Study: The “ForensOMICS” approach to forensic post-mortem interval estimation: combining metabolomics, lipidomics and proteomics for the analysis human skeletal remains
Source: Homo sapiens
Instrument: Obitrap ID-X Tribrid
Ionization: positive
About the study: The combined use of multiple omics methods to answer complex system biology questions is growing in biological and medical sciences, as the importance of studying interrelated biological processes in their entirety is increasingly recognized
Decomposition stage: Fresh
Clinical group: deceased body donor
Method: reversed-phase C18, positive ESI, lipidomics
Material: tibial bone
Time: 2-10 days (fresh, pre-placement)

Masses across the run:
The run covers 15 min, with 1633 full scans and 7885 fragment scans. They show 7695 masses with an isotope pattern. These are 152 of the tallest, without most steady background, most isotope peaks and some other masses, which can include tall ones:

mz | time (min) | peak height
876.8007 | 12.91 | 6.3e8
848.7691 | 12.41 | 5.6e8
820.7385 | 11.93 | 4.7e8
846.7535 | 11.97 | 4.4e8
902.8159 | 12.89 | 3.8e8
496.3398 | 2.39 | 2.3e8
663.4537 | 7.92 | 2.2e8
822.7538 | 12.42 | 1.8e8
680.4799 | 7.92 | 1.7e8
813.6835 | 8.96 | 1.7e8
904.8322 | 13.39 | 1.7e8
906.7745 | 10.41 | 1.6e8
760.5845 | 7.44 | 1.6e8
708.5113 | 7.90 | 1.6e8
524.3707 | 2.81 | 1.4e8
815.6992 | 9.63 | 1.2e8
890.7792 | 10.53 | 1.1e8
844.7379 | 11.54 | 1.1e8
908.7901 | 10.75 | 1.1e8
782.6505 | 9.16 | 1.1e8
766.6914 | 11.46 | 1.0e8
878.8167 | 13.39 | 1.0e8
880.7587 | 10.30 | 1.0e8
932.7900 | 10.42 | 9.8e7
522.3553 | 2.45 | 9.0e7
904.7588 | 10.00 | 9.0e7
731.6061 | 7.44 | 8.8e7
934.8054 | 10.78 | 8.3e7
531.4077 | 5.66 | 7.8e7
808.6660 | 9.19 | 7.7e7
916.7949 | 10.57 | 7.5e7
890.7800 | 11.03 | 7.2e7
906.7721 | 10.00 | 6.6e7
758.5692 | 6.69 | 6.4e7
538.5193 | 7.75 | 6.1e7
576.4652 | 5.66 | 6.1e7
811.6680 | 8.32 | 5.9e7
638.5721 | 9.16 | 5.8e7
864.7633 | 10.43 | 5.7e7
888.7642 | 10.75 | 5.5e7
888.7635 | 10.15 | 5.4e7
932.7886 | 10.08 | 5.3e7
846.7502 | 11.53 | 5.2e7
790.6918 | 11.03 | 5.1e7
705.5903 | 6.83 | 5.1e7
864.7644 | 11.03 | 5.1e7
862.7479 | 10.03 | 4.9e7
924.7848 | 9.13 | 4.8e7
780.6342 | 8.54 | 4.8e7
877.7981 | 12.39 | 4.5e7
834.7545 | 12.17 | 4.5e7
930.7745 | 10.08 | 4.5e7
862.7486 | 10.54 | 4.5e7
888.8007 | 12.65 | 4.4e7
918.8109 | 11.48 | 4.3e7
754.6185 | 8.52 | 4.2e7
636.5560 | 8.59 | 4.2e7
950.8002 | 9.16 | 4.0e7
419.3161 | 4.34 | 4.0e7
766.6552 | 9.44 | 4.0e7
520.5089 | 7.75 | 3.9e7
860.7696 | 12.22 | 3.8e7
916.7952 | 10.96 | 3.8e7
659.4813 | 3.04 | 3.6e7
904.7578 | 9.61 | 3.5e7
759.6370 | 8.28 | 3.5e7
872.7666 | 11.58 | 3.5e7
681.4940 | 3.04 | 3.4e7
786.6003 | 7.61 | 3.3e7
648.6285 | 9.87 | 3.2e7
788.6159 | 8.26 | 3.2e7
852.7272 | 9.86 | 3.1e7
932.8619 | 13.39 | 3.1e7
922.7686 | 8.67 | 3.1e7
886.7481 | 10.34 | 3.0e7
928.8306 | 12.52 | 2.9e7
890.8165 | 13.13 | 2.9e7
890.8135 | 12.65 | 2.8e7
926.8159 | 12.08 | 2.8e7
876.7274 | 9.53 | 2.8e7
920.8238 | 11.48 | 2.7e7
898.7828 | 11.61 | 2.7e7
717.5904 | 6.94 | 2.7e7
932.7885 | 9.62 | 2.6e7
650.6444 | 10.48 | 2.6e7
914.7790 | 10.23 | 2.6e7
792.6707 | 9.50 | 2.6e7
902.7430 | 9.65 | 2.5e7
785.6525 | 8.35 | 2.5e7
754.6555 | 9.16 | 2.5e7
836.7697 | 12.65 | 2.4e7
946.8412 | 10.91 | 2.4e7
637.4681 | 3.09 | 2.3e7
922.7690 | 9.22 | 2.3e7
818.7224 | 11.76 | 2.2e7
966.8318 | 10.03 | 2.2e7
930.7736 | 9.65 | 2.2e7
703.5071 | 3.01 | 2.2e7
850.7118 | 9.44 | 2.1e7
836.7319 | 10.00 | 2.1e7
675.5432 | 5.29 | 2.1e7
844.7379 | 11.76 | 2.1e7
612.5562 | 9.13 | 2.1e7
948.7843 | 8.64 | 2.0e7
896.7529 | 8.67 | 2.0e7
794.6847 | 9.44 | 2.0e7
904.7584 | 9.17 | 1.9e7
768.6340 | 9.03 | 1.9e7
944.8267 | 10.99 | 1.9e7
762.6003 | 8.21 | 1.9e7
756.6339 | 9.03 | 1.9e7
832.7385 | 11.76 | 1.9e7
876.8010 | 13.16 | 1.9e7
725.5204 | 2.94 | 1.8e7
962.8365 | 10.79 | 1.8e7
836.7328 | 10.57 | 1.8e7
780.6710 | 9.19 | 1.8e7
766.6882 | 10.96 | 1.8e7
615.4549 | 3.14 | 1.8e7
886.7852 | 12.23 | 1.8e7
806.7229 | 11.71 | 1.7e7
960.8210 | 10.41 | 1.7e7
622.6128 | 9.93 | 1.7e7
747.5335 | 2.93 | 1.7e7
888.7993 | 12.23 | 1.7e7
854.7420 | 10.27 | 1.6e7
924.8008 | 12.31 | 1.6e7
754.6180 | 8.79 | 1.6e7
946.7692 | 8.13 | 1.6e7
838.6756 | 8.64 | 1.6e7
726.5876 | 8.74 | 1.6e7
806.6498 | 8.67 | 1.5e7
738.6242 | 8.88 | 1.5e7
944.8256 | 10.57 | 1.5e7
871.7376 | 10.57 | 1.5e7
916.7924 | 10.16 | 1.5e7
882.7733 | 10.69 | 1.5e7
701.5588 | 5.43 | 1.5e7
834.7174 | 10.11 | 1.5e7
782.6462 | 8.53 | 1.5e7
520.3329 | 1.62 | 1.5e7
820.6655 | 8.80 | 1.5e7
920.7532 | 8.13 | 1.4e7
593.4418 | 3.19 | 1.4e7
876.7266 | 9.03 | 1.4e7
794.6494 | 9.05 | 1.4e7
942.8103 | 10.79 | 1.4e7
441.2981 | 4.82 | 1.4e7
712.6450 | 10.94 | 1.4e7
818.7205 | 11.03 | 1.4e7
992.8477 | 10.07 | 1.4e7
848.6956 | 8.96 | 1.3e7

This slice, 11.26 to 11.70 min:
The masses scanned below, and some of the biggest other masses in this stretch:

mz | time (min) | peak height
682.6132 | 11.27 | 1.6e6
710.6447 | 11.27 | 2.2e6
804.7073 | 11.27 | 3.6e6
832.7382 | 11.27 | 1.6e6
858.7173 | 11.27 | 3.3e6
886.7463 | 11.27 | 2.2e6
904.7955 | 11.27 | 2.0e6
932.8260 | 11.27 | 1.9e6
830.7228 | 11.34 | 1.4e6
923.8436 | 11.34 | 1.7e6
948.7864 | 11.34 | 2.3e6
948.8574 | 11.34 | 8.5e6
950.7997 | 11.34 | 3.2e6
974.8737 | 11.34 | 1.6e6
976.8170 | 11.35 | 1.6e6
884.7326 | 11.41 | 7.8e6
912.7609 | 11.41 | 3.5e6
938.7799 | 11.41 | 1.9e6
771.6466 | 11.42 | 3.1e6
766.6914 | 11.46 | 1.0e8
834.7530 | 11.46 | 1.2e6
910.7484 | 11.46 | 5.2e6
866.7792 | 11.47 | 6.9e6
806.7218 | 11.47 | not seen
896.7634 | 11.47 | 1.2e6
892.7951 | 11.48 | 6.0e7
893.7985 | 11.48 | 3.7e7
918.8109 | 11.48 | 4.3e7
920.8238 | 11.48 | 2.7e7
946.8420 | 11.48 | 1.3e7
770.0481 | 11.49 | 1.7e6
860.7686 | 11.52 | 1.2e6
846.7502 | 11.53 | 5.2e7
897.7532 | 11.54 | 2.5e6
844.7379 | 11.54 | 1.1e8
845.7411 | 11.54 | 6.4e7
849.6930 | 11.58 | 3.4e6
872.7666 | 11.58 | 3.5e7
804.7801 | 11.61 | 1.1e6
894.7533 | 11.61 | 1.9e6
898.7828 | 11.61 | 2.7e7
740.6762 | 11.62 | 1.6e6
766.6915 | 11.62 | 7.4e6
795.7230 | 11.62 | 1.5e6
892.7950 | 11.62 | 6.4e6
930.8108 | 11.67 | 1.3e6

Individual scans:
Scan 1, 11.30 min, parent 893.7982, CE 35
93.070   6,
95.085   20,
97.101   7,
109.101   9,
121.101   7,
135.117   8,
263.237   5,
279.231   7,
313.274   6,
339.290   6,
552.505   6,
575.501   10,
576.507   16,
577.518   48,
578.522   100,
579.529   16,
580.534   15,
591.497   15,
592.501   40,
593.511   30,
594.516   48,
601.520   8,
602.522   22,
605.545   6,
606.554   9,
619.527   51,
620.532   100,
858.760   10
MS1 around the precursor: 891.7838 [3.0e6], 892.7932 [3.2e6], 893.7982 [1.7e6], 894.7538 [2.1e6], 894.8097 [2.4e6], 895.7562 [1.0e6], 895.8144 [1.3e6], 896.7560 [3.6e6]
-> Ion formula C55H106NO7+; adduct and structure open. The selected precursor is its M+1 isotope peak.

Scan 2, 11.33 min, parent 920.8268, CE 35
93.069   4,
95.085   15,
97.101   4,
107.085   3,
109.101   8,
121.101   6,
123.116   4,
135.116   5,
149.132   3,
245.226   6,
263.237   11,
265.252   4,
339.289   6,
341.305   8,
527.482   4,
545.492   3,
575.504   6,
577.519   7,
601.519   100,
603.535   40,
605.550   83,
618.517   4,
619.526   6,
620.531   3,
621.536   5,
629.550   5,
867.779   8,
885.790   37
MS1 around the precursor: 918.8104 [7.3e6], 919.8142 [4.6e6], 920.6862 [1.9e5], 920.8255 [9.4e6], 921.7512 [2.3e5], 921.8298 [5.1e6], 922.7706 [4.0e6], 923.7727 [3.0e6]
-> Ion formula C57H110NO7+; adduct and structure open. Confidence 0.92. Likely class: Glycerolipids.
Peaks:
95.085: C7H11+
97.101: C7H13+
109.101: C8H13+
121.101: C9H13+
123.116: C9H15+
135.116: C10H15+
245.226: C18H29+
263.237: C18H31O+
339.289: C21H39O3+
341.305: C21H41O3+
575.504: C37H67O4+
577.519: C37H69O4+
603.535: C39H71O4+
605.550: C39H73O4+
619.526: C39H71O5+
867.779: C57H103O5+
885.790: C57H105O6+

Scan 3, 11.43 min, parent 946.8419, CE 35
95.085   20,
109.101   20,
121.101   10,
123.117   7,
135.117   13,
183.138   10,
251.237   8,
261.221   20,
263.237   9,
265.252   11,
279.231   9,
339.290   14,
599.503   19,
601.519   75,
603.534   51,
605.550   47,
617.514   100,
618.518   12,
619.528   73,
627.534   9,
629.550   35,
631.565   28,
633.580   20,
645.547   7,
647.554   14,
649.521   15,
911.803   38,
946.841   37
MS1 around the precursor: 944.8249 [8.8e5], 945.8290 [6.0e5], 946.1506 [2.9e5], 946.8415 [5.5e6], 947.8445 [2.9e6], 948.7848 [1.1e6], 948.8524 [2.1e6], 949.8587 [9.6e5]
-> Tentative composition C59H112NO7+.
Peaks:
95.085: C7H11+
109.101: C8H13+
121.101: C9H13+
123.117: C9H15+
135.117: C10H15+
183.138: C11H19O2+
251.237: C17H31O+
261.221: C18H29O+
263.237: C18H31O+
265.252: C18H33O+
279.231: C18H31O2+
339.290: C21H39O3+
601.519: C39H69O4+
603.534: C39H71O4+
605.550: C39H73O4+
617.514: C39H69O5+
619.528: C39H71O5+
629.550: C41H73O4+
631.565: C41H75O4+
633.580: C41H77O4+
911.803: C59H107O6+
946.841: precursor

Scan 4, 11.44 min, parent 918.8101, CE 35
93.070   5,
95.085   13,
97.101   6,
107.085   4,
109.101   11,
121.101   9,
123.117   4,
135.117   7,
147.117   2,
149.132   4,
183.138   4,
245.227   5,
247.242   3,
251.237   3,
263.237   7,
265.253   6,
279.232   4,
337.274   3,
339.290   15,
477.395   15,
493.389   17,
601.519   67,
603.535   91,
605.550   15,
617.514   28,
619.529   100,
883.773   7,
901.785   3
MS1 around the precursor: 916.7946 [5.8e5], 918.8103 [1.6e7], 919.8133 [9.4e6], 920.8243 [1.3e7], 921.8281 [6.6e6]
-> Ion C57H108NO7+, likely [M+NH4]+ of C57H104O7; structure open. Confidence 0.98. Likely class: Glycerolipids.
Peaks:
93.070: C7H9+
95.085: C7H11+
97.101: C7H13+
107.085: C8H11+
109.101: C8H13+
121.101: C9H13+
135.117: C10H15+
183.138: C11H19O2+
245.227: C18H29+
263.237: C18H31O+
265.253: C18H33O+
279.232: C18H31O2+
339.290: C21H39O3+
477.395: C30H53O4+
493.389: C30H53O5+
601.519: C39H69O4+
603.535: C39H71O4+
605.550: C39H73O4+
617.514: C39H69O5+
619.529: C39H71O5+
883.773: C57H103O6+

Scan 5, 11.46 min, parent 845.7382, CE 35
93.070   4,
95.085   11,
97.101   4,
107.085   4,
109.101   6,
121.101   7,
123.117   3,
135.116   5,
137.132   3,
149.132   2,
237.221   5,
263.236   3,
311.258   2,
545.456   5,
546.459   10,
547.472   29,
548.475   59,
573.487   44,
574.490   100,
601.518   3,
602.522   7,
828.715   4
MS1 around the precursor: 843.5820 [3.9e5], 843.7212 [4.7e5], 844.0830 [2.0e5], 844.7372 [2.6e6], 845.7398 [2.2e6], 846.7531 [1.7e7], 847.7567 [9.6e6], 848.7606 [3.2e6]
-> Tentative composition C53H98NO6+. The selected precursor is its M+1 isotope peak.

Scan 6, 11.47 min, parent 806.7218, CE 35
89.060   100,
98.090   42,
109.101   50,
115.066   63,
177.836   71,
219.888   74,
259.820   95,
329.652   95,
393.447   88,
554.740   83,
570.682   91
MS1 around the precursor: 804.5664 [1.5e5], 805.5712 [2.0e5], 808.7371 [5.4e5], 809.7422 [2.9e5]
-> Tentative composition C48H97NNaO6+. Another ion of the same compound would help confirm this. Much of the strong signal is not assigned to this ion.

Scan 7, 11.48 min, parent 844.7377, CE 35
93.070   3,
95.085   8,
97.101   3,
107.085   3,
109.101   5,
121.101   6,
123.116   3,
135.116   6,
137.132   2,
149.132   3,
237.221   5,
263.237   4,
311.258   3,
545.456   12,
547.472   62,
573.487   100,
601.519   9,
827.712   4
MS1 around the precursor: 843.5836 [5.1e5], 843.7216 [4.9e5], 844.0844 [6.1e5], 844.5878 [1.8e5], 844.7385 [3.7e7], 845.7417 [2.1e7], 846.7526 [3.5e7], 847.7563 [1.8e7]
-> [M+NH4]+ of TG 50:4, C53H94O6 (rule-based lipid annotation). Sum composition; the individual chains are not resolved.
Peaks:
95.085: C7H11+
109.101: C8H13+
121.101: C9H13+
135.116: C10H15+
237.221: C16H29O+
263.237: C18H31O+
545.456: C35H61O4+
547.472: C35H63O4+
573.487: C37H65O4+
601.519: C39H69O4+

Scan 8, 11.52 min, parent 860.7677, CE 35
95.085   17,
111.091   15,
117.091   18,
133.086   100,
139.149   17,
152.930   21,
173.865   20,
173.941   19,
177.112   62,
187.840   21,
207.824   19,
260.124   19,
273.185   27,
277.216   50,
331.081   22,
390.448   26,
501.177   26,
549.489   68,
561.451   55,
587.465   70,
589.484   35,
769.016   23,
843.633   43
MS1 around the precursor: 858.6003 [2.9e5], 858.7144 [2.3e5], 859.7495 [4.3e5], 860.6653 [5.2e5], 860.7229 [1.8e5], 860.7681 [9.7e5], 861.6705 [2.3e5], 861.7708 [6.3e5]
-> Tentative composition C54H102NO6+.
Peaks:
95.085: C7H11+
117.091: C6H13O2+
273.185: C18H25O2+
277.216: C18H29O2+
549.489: C35H65O4+
561.451: C35H61O5+
589.484: C37H65O5+

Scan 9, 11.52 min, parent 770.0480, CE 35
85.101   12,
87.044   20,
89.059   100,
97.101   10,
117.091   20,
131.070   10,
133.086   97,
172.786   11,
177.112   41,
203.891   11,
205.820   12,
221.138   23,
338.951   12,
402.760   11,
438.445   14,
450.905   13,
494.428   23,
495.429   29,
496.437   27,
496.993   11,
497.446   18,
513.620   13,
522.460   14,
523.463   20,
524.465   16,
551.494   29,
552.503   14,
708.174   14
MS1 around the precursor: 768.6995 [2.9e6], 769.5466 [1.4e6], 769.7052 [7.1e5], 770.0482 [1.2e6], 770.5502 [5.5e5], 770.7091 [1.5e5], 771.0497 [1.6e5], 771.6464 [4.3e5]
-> Low-mass fragments fit 133.086 C6H13O3+, 131.070 C6H11O3+, 117.091 C6H13O2+, 97.101 C7H13+, 89.059 C4H9O2+, 87.044 C4H7O2+, 85.101 C6H13+. The spectrum may be mixed.

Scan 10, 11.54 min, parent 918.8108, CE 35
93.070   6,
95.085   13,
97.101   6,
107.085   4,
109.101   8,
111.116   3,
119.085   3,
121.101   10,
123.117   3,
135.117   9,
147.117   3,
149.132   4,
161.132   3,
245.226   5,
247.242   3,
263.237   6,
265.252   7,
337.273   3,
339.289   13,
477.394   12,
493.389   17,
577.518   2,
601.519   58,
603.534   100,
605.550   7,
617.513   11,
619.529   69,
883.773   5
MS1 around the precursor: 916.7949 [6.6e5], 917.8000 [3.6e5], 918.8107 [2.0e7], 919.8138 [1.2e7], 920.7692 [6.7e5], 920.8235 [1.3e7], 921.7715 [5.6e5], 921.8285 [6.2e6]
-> Ion C57H108NO7+, likely [M+NH4]+ of C57H104O7; structure open. Confidence 0.98. Likely class: Glycerolipids.
Peaks:
93.070: C7H9+
95.085: C7H11+
97.101: C7H13+
107.085: C8H11+
109.101: C8H13+
121.101: C9H13+
135.117: C10H15+
149.132: C11H17+
245.226: C18H29+
263.237: C18H31O+
265.252: C18H33O+
339.289: C21H39O3+
477.394: C30H53O4+
493.389: C30H53O5+
601.519: C39H69O4+
603.534: C39H71O4+
605.550: C39H73O4+
617.513: C39H69O5+
619.529: C39H71O5+
883.773: C57H103O6+

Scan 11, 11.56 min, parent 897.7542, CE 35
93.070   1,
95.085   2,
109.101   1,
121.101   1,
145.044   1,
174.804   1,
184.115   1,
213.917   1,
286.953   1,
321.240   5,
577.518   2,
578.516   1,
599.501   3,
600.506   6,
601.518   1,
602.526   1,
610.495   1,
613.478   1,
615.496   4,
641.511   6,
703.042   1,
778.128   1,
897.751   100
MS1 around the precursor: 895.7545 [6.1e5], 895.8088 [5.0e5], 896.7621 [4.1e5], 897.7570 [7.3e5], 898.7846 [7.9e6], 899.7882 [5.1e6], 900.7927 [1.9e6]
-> Tentative composition C55H102NaO7+.
Peaks:
93.070: C7H9+
95.085: C7H11+
109.101: C8H13+
121.101: C9H13+
321.240: C18H34NaO3+
577.518: C37H69O4+
602.526: C39H70O4+•
613.478: C37H66NaO5+
641.511: C39H70NaO5+
897.751: precursor

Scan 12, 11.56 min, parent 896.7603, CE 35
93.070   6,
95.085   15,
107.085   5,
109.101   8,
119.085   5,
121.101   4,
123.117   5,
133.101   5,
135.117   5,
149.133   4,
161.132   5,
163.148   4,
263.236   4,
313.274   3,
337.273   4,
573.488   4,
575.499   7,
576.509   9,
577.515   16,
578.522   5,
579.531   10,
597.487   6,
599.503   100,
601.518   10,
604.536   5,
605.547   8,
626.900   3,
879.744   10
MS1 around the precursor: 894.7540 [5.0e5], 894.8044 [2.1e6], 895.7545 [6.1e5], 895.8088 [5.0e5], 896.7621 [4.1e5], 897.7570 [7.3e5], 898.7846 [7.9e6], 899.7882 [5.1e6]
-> Tentative composition C57H100NO6+.

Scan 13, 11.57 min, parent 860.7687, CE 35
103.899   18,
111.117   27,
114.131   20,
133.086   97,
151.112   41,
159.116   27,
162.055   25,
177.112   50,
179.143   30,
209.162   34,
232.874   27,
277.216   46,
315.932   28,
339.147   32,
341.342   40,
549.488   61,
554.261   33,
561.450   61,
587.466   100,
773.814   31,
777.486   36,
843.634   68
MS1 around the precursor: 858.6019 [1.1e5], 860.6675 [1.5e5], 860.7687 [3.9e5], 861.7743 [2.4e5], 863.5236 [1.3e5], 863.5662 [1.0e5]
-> Tentative composition C54H102NO6+. Confidence 0.88. Likely class: Glycerolipids. This scan alone may not settle the call.
Peaks:
111.117: C8H15+
151.112: C10H15O+
159.116: C12H15+
162.055: C9H8NO2+
179.143: C12H19O+
277.216: C18H29O2+
341.342: C22H45O2+
549.488: C35H65O4+
561.450: C35H61O5+

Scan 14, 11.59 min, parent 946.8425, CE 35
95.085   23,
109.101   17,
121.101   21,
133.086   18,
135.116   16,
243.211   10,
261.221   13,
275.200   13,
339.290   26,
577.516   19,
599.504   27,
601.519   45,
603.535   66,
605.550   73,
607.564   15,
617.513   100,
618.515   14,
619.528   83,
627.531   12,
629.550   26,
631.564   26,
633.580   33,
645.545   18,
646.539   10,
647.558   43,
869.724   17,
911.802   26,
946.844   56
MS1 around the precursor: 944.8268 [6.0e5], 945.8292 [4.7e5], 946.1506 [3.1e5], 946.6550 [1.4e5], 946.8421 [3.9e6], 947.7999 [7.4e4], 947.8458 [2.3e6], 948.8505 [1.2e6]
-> Tentative composition C59H112NO7+.
Peaks:
95.085: C7H11+
109.101: C8H13+
121.101: C9H13+
135.116: C10H15+
243.211: C18H27+
261.221: C18H29O+
275.200: C18H27O2+
339.290: C21H39O3+
577.516: C37H69O4+
601.519: C39H69O4+
603.535: C39H71O4+
605.550: C39H73O4+
607.564: C39H75O4+
617.513: C39H69O5+
619.528: C39H71O5+
629.550: C41H73O4+
631.564: C41H75O4+
633.580: C41H77O4+
645.545: C41H73O5+
646.539: C40H72NO5+
647.558: C41H75O5+
911.802: C59H107O6+
946.844: precursor

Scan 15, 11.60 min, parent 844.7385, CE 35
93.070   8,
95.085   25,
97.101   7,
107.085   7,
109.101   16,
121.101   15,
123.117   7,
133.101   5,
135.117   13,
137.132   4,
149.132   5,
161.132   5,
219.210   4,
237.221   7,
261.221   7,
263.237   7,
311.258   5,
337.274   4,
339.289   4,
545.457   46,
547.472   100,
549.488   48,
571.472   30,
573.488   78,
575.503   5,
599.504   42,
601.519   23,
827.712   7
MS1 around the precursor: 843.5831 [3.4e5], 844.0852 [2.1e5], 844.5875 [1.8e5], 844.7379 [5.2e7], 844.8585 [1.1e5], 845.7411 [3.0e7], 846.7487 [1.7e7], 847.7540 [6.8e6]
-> [M+NH4]+ of TG 50:4, C53H94O6 (rule-based lipid annotation).
Peaks:
93.070: C7H9+
95.085: C7H11+
97.101: C7H13+
107.085: C8H11+
109.101: C8H13+
121.101: C9H13+
123.117: C9H15+
133.101: C10H13+
135.117: C10H15+
149.132: C11H17+
161.132: C12H17+
237.221: C16H29O+
261.221: C18H29O+
263.237: C18H31O+
311.258: C19H35O3+
337.274: C21H37O3+
545.457: C35H61O4+
547.472: C35H63O4+
549.488: C35H65O4+
571.472: C37H63O4+
573.488: C37H65O4+
575.503: C37H67O4+
599.504: C39H67O4+
601.519: C39H69O4+
827.712: C53H95O6+

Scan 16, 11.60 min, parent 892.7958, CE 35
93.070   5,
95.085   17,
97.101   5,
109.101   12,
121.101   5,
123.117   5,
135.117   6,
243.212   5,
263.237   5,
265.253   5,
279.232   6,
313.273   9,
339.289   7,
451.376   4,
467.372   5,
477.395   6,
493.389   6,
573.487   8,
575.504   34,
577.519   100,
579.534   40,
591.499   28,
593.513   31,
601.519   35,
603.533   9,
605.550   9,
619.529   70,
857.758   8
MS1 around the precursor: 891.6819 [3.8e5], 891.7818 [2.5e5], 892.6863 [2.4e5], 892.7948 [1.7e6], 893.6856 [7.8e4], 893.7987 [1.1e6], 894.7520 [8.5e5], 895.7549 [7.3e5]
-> Tentative composition C55H106NO7+.
Peaks:
93.070: C7H9+
95.085: C7H11+
97.101: C7H13+
109.101: C8H13+
121.101: C9H13+
123.117: C9H15+
135.117: C10H15+
263.237: C18H31O+
265.253: C18H33O+
279.232: C18H31O2+
313.273: C19H37O3+
339.289: C21H39O3+
451.376: C28H51O4+
467.372: C28H51O5+
477.395: C30H53O4+
493.389: C30H53O5+
575.504: C37H67O4+
577.519: C37H69O4+
579.534: C37H71O4+
591.499: C37H67O5+
593.513: C37H69O5+
603.533: C39H71O4+
605.550: C39H73O4+
619.529: C39H71O5+
857.758: C55H101O6+

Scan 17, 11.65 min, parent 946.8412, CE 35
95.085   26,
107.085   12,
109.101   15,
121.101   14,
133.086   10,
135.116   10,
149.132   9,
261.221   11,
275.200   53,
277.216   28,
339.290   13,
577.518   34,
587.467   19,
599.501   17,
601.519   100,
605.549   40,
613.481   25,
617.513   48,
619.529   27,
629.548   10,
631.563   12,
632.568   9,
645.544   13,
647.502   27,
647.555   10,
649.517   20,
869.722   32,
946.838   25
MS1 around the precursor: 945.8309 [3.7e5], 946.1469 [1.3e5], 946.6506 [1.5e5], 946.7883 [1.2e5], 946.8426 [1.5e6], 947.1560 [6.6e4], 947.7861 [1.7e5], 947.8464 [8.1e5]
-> Tentative composition C59H112NO7+. Confidence 0.54.
Peaks:
95.085: C7H11+
107.085: C8H11+
109.101: C8H13+
121.101: C9H13+
135.116: C10H15+
149.132: C11H17+
261.221: C18H29O+
275.200: C18H27O2+
277.216: C18H29O2+
339.290: C21H39O3+
577.518: C37H69O4+
601.519: C39H69O4+
605.549: C39H73O4+
617.513: C39H69O5+
619.529: C39H71O5+
629.548: C41H73O4+
631.563: C41H75O4+
645.544: C41H73O5+
946.838: precursor

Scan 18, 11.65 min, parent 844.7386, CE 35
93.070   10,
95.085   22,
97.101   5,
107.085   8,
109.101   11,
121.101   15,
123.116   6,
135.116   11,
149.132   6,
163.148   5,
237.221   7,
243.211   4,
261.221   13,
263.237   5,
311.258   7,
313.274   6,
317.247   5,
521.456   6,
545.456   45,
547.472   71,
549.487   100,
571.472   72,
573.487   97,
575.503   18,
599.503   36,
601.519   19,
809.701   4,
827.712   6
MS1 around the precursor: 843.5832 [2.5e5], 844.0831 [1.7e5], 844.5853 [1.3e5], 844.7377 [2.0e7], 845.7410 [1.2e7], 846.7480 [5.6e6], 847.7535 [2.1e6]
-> Lipid: TG 50:4 (C53H94O6, [M+NH4]+). Sum composition; the individual chains are not resolved.
Peaks:
93.070: C7H9+
95.085: C7H11+
97.101: C7H13+
107.085: C8H11+
109.101: C8H13+
121.101: C9H13+
123.116: C9H15+
135.116: C10H15+
149.132: C11H17+
163.148: C12H19+
237.221: C16H29O+
243.211: C18H27+
261.221: C18H29O+
263.237: C18H31O+
311.258: C19H35O3+
313.274: C19H37O3+
317.247: C21H33O2+
521.456: C33H61O4+
545.456: C35H61O4+
547.472: C35H63O4+
549.487: C35H65O4+
571.472: C37H63O4+
573.487: C37H65O4+
575.503: C37H67O4+
599.503: C39H67O4+
601.519: C39H69O4+
809.701: C53H93O5+
827.712: C53H95O6+

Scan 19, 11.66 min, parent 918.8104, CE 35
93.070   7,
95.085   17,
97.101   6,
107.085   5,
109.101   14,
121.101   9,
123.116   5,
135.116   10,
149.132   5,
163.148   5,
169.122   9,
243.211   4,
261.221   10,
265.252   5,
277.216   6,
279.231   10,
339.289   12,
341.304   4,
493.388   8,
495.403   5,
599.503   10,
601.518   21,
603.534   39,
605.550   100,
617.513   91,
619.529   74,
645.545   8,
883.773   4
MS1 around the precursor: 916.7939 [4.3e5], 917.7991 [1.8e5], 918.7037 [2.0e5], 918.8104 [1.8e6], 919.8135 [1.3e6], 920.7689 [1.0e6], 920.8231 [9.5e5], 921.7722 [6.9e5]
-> Ion C57H108NO7+, likely [M+NH4]+ of C57H104O7; structure open. Confidence 0.96. Likely class: Glycerolipids.
Peaks:
93.070: C7H9+
95.085: C7H11+
97.101: C7H13+
107.085: C8H11+
109.101: C8H13+
121.101: C9H13+
123.116: C9H15+
135.116: C10H15+
149.132: C11H17+
163.148: C12H19+
169.122: C10H17O2+
243.211: C18H27+
261.221: C18H29O+
265.252: C18H33O+
277.216: C18H29O2+
279.231: C18H31O2+
339.289: C21H39O3+
493.388: C30H53O5+
495.403: C30H55O5+
601.518: C39H69O4+
603.534: C39H71O4+
605.550: C39H73O4+
617.513: C39H69O5+
619.529: C39H71O5+
645.545: C41H73O5+
883.773: C57H103O6+

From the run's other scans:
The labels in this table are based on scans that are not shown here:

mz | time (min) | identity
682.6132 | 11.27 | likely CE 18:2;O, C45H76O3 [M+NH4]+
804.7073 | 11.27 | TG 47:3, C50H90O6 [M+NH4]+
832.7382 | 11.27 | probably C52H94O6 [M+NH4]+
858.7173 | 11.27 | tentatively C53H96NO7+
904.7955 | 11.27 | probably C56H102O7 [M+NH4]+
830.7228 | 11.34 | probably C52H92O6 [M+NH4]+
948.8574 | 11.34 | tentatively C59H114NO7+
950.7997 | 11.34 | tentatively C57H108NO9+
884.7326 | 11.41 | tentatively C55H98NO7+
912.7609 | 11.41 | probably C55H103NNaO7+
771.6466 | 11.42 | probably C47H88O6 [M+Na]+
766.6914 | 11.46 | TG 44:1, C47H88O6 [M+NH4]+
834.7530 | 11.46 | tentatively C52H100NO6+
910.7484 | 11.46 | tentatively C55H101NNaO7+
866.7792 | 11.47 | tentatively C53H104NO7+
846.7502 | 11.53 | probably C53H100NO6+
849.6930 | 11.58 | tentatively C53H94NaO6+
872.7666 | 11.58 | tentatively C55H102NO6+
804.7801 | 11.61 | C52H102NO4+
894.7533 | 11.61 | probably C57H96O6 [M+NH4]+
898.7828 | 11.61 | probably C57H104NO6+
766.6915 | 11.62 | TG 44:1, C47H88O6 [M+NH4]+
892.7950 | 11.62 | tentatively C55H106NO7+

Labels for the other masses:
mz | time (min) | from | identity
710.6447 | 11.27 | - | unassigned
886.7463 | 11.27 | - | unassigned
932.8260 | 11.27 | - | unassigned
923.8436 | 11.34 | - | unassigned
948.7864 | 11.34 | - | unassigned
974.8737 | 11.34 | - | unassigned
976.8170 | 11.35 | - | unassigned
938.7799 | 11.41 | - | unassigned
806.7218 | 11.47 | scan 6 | tentatively C48H97NNaO6+ (the spectrum may be mixed) (not in the survey scan, so doubtful)
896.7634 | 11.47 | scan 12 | perhaps an isotope peak of C57H100NO6+
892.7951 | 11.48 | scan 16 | tentatively C55H106NO7+
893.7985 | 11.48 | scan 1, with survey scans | probably an isotope peak of 892.7951
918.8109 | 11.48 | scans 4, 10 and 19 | probably C57H104O7 [M+NH4]+
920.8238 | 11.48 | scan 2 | C57H110NO7+
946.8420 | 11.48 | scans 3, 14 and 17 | tentatively C59H112NO7+
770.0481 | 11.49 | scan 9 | unassigned
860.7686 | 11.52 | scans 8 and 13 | tentatively C54H102NO6+
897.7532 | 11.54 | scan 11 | tentatively C55H102NaO7+
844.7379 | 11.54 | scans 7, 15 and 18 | TG 50:4, C53H94O6 [M+NH4]+
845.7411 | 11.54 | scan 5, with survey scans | probably an isotope peak of 844.7379
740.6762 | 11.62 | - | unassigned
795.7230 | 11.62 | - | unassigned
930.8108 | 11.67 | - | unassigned